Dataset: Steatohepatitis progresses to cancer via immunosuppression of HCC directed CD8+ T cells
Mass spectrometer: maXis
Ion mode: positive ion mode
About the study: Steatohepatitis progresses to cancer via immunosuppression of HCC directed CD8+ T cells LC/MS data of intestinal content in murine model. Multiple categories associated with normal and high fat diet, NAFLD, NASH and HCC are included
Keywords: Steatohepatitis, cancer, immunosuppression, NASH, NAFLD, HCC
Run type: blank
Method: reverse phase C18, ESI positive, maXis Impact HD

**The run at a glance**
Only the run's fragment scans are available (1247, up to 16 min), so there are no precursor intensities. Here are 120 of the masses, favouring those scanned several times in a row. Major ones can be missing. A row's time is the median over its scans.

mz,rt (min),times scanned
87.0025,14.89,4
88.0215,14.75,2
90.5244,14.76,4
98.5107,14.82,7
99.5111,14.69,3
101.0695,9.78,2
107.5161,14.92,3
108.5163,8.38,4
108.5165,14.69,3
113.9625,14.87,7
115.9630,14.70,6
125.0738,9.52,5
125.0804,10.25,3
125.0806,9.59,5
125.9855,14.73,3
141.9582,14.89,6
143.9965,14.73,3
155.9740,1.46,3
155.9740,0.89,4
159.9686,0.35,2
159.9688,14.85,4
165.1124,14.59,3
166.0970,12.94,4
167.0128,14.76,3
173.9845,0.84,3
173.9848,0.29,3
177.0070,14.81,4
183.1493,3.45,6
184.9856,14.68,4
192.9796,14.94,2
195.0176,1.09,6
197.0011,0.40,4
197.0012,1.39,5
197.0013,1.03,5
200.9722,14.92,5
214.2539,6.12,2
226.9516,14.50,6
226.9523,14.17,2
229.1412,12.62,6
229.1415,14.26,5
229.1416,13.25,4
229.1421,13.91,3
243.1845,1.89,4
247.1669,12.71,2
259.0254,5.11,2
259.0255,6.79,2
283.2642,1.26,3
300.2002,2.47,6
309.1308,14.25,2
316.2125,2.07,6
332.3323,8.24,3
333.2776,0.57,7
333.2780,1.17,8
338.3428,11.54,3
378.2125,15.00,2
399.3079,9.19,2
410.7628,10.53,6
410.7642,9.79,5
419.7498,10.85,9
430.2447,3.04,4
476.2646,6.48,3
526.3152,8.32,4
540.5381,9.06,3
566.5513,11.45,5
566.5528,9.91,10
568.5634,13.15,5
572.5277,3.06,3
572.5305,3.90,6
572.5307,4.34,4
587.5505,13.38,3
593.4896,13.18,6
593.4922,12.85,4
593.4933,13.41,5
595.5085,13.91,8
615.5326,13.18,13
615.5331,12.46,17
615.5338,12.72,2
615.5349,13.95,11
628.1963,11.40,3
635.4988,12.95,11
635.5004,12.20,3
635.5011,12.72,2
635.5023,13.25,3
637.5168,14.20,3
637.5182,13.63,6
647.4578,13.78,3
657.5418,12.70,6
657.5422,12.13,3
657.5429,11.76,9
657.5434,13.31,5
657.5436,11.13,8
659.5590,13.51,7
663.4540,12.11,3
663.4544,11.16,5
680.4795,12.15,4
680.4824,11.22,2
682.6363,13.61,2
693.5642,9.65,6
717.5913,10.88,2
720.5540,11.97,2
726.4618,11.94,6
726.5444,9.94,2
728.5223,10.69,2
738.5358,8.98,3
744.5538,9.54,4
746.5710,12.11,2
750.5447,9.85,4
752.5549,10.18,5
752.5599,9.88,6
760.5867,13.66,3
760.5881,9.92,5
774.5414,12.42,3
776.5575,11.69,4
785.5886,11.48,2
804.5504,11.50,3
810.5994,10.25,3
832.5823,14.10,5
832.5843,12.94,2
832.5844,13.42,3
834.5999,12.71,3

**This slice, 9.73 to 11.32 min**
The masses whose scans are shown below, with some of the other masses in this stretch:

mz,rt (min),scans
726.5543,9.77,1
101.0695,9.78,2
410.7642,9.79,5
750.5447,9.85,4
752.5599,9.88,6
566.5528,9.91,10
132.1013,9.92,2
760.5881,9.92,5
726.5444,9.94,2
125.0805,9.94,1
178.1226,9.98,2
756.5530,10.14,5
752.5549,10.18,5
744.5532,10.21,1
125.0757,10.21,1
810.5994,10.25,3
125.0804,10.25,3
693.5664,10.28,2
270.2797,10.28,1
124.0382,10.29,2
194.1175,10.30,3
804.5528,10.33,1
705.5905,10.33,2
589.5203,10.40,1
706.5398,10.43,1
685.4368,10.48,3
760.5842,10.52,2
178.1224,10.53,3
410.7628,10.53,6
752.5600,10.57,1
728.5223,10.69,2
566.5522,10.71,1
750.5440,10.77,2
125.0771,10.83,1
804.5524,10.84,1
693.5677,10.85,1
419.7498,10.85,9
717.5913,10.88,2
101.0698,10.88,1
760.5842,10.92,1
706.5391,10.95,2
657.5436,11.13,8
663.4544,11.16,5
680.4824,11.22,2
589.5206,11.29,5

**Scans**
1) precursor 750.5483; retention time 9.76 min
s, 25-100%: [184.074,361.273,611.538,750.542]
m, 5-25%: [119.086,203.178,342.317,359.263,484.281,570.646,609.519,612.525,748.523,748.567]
Tentative composition C43H77NO7P+. A better scan would help confirm this. Confidence 0.73.
Peak formulas, by exact mass: 119.086 = C9H11+; 203.178 = C15H23+; 342.317 = C24H40N+; 361.273 = C23H37O3+; 484.281 = C25H43NO6P+; 611.538 = C41H71O3+; 750.542 = C43H77NO7P+ precursor

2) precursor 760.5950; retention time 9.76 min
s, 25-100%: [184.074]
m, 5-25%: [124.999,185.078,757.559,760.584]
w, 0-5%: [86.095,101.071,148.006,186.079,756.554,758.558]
C42H83NO8P+; most likely C42H82NO8P as [M+H]+. No structure assigned. Confidence 0.91.
Peak formulas, by exact mass: 124.999 = C2H6O4P+; 184.074 = C5H15NO4P+; 760.584 = C42H83NO8P+ precursor

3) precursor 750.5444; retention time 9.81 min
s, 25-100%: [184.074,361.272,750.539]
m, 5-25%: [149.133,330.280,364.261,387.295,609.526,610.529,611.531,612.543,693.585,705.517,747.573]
Tentative composition C43H77NO7P+. Confidence 0.57.
Peak formulas, by exact mass: 149.133 = C11H17+; 330.280 = C22H36NO+; 361.272 = C23H37O3+; 609.526 = C41H69O3+; 610.529 = C37H73NO3P+; 705.517 = C42H74O6P+; 750.539 = C43H77NO7P+ precursor

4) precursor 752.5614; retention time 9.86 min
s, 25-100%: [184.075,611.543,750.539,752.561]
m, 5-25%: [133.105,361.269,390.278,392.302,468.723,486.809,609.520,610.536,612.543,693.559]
Tentative composition C43H79NO7P+. Confidence 0.57.
Peak formulas, by exact mass: 611.543 = C41H71O3+; 612.543 = C37H75NO3P+; 752.561 = C43H79NO7P+ precursor

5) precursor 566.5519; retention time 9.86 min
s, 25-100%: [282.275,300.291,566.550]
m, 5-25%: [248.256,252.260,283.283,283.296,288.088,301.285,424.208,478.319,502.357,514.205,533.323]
Tentative composition C36H72NO3+.

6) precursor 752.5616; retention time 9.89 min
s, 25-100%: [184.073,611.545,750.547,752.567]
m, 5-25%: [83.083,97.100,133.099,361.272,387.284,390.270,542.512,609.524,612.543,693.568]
Tentative composition C43H79NO7P+. Confidence 0.81.
Peak formulas, by exact mass: 97.100 = C7H13+; 184.073 = C5H15NO4P+; 361.272 = C23H37O3+; 542.512 = C33H68NO4+; 611.545 = C41H71O3+; 612.543 = C37H75NO3P+; 752.567 = C43H79NO7P+ precursor

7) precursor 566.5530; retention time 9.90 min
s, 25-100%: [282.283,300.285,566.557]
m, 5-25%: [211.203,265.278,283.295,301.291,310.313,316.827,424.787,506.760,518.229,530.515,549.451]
Tentative composition C36H72NO3+. Some main peaks are unassigned, so the spectrum may be mixed.

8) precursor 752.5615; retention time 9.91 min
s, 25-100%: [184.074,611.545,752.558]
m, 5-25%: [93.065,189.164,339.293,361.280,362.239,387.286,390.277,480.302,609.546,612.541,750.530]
Tentative composition C43H79NO7P+. Confidence 0.64.
Peak formulas, by exact mass: 189.164 = C14H21+; 387.286 = C25H39O3+; 611.545 = C41H71O3+; 752.558 = C43H79NO7P+ precursor

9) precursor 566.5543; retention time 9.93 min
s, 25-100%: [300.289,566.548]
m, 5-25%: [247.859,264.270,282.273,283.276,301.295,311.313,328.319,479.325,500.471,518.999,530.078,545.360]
Tentative composition C36H72NO3+. A better scan would help confirm this. Confidence 0.81.
Peak formulas, by exact mass: 264.270 = C18H34N+; 300.289 = C18H38NO2+; 328.319 = C20H42NO2+; 566.548 = C36H72NO3+ precursor

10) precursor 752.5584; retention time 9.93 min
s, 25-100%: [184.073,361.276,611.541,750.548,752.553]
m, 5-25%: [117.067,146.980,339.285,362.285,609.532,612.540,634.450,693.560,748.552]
Tentative composition C43H79NO7P+. Confidence 0.90.
Peak formulas, by exact mass: 184.073 = C5H15NO4P+; 361.276 = C23H37O3+; 611.541 = C41H71O3+; 752.553 = C43H79NO7P+ precursor

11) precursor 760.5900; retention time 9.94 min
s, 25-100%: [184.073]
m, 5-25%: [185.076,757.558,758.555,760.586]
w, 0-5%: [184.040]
C42H83NO8P+; most likely C42H82NO8P as [M+H]+. No structure assigned. Confidence 0.95.
Peak formulas, by exact mass: 184.073 = C5H15NO4P+; 760.586 = C42H83NO8P+ precursor

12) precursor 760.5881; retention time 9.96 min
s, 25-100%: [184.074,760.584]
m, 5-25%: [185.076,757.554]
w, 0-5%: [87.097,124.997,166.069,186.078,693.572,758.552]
phosphatidylcholine; PC 34:1; C42H82NO8P; [M+H]+.

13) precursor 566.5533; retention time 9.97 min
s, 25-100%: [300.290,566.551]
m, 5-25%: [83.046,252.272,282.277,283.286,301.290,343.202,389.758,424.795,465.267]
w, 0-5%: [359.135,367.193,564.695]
Tentative composition C36H72NO3+. A better scan would help confirm this.

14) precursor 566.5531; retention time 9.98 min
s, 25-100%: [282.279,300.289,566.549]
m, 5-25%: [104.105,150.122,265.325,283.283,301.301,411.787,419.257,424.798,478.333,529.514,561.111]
Tentative composition C36H72NO3+.

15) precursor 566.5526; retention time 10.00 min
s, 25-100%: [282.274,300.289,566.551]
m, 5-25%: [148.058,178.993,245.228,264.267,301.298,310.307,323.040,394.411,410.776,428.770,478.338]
Tentative composition C36H72NO3+.

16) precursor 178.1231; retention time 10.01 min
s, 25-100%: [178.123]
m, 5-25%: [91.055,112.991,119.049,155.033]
Ion formula C11H16NO+; adduct and structure open. Confidence 0.99.
Peak formulas, by exact mass: 91.055 = C7H7+; 119.049 = C8H7O+; 178.123 = C11H16NO+ precursor

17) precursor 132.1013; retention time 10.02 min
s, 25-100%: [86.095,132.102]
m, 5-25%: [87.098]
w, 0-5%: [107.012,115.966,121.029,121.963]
C6H14NO2+; most likely C6H13NO2 as [M+H]+. No structure assigned. A better scan would help confirm this. Confidence 0.89.
Peak formulas, by exact mass: 86.095 = C5H12N+; 132.102 = C6H14NO2+ precursor
Candidates for C6H13NO2 [M+H]+, with the chance of each: Leucine, CC(C)CC(N)C(=O)O: 25%; something else: 75%

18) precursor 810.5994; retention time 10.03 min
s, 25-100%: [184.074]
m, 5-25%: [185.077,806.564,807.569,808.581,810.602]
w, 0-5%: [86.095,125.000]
Lipid: PC 38:4 (C46H84NO8P, [M+H]+).

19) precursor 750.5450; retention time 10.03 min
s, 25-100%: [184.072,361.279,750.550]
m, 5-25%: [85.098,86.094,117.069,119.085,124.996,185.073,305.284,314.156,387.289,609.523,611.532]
Tentative composition C43H77NO7P+. Confidence 0.57.
Peak formulas, by exact mass: 117.069 = C9H9+; 119.085 = C9H11+; 184.072 = C5H15NO4P+; 305.284 = C21H37O+; 314.156 = C22H20NO+; 387.289 = C25H39O3+; 750.550 = C43H77NO7P+ precursor

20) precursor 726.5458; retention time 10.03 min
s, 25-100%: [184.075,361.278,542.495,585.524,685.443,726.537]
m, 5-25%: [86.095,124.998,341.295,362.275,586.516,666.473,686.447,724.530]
Tentative composition C41H77NO7P+. Confidence 0.74.
Peak formulas, by exact mass: 124.998 = C2H6O4P+; 542.495 = C36H64NO2+; 585.524 = C39H69O3+

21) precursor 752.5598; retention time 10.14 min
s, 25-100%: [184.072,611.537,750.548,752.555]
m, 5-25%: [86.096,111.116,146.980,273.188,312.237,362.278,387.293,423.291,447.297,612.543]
Ion formula C43H79NO7P+; adduct and structure open. Confidence 0.90. Likely class: Glycerophospholipids.
Peak formulas, by exact mass: 86.096 = C5H12N+; 111.116 = C8H15+; 184.072 = C5H15NO4P+; 362.278 = C19H41NO3P+; 611.537 = C41H71O3+; 612.543 = C37H75NO3P+

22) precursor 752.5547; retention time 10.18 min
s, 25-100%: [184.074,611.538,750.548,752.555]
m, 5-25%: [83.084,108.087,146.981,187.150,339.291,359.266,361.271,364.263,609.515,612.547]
Tentative composition C43H79NO7P+. Confidence 0.57.
Peak formulas, by exact mass: 339.291 = C21H39O3+; 361.271 = C23H37O3+; 611.538 = C41H71O3+; 612.547 = C37H75NO3P+

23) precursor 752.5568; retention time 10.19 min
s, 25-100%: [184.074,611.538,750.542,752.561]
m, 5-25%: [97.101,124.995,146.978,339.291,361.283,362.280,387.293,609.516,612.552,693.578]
Tentative composition C43H79NO7P+. Confidence 0.74.
Peak formulas, by exact mass: 97.101 = C7H13+; 339.291 = C21H39O3+; 611.538 = C41H71O3+; 752.561 = C43H79NO7P+ precursor

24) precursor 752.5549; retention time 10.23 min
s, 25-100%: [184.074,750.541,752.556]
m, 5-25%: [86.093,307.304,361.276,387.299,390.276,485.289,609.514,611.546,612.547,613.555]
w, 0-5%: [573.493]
Tentative composition C43H79NO7P+.
Peak formulas, by exact mass: 361.276 = C23H37O3+; 387.299 = C22H44O3P+; 573.493 = C37H65O4+; 613.555 = C41H73O3+; 752.556 = C43H79NO7P+ precursor

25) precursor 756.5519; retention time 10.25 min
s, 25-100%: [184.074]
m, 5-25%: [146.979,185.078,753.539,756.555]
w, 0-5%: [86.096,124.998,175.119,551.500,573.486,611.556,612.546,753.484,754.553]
C42H79NO8P+; most likely C42H78NO8P as [M+H]+. No structure assigned. Confidence 0.92.

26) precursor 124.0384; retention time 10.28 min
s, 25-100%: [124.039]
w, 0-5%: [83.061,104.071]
Ion formula C6H6NO2+; adduct and structure open. A better scan would help confirm this.

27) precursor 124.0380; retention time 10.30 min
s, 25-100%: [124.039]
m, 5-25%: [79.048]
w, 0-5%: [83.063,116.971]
Tentative composition C6H6NO2+. A better scan would help confirm this.

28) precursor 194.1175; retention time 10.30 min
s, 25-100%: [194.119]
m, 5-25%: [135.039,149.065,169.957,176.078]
Tentative composition C11H16NO2+.

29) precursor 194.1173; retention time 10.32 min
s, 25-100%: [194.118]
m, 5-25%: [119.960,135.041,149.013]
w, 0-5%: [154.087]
Tentative composition C11H16NO2+. A better scan would help confirm this.

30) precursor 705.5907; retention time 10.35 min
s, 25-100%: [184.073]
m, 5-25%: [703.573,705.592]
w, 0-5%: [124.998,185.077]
Ion formula C39H82N2O6P+; adduct and structure open. Confidence 1.00. Likely class: Sphingolipids.
Peak formulas, by exact mass: 184.073 = C5H15NO4P+; 705.592 = C39H82N2O6P+ precursor

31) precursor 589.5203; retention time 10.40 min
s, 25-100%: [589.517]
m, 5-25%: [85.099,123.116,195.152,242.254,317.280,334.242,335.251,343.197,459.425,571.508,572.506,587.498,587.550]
Tentative composition C38H69O4+.

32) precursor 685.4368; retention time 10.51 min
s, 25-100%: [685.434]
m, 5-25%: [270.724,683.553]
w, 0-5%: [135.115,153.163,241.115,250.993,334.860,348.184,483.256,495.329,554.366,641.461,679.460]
Tentative composition C42H63NaO4P+. Another ion of the same compound would help confirm this.

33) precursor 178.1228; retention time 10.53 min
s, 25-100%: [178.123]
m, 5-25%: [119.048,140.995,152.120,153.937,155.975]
Tentative composition C11H16NO+. Confidence 0.64.
Peak formulas, by exact mass: 119.048 = C8H7O+; 178.123 = C11H16NO+ precursor

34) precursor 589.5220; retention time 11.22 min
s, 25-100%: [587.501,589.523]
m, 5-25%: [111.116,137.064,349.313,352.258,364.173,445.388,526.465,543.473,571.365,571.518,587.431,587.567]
Tentative composition C36H70NaO4+. Another ion of the same compound would help confirm this.

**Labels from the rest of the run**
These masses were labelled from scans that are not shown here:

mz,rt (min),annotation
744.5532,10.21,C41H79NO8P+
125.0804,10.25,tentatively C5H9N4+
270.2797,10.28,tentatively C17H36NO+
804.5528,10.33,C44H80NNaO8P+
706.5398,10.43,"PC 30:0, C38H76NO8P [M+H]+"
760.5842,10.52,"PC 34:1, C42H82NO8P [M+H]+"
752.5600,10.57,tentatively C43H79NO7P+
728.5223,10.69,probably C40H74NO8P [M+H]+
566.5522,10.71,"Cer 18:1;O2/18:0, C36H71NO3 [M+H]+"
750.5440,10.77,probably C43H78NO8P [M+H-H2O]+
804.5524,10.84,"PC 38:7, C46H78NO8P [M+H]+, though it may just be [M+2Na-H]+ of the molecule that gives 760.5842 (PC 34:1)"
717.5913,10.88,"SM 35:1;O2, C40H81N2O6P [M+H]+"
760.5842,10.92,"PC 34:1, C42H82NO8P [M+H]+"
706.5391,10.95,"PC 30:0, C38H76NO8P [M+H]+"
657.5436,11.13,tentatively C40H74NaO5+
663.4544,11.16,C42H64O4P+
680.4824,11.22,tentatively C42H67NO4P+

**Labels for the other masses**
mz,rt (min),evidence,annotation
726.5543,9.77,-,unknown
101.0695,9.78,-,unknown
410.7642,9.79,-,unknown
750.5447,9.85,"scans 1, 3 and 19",tentatively C43H77NO7P+
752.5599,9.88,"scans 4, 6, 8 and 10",tentatively C43H79NO7P+
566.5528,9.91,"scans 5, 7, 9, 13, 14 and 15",tentatively C36H72NO3+
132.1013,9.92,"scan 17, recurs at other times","probably C6H13NO2 [M+H]+ (perhaps background, or a peak's tail)"
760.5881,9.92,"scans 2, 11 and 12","PC 34:1, C42H82NO8P [M+H]+"
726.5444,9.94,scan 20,tentatively C41H77NO7P+
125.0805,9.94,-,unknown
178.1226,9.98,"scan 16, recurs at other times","C11H16NO+ (perhaps background, or a peak's tail)"
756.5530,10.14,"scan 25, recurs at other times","probably C42H78NO8P [M+H]+ (perhaps background, or a peak's tail)"
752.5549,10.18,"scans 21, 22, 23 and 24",C43H79NO7P+
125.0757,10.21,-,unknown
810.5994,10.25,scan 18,"PC 38:4, C46H84NO8P [M+H]+"
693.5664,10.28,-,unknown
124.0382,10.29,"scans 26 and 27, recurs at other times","probably C6H6NO2+ (perhaps background, or a peak's tail)"
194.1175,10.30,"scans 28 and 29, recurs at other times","tentatively C11H16NO2+ (perhaps background, or a peak's tail)"
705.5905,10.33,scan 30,C39H82N2O6P+
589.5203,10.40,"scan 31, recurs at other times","tentatively C38H69O4+ (perhaps background, or a peak's tail)"
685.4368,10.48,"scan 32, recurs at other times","tentatively C42H63NaO4P+ (perhaps background, or a peak's tail)"
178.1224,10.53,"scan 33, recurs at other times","tentatively C11H16NO+ (perhaps background, or a peak's tail)"
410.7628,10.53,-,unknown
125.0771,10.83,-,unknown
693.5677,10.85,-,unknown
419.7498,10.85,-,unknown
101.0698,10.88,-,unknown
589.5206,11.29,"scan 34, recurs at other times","tentatively C36H70NaO4+ (perhaps background, or a peak's tail)"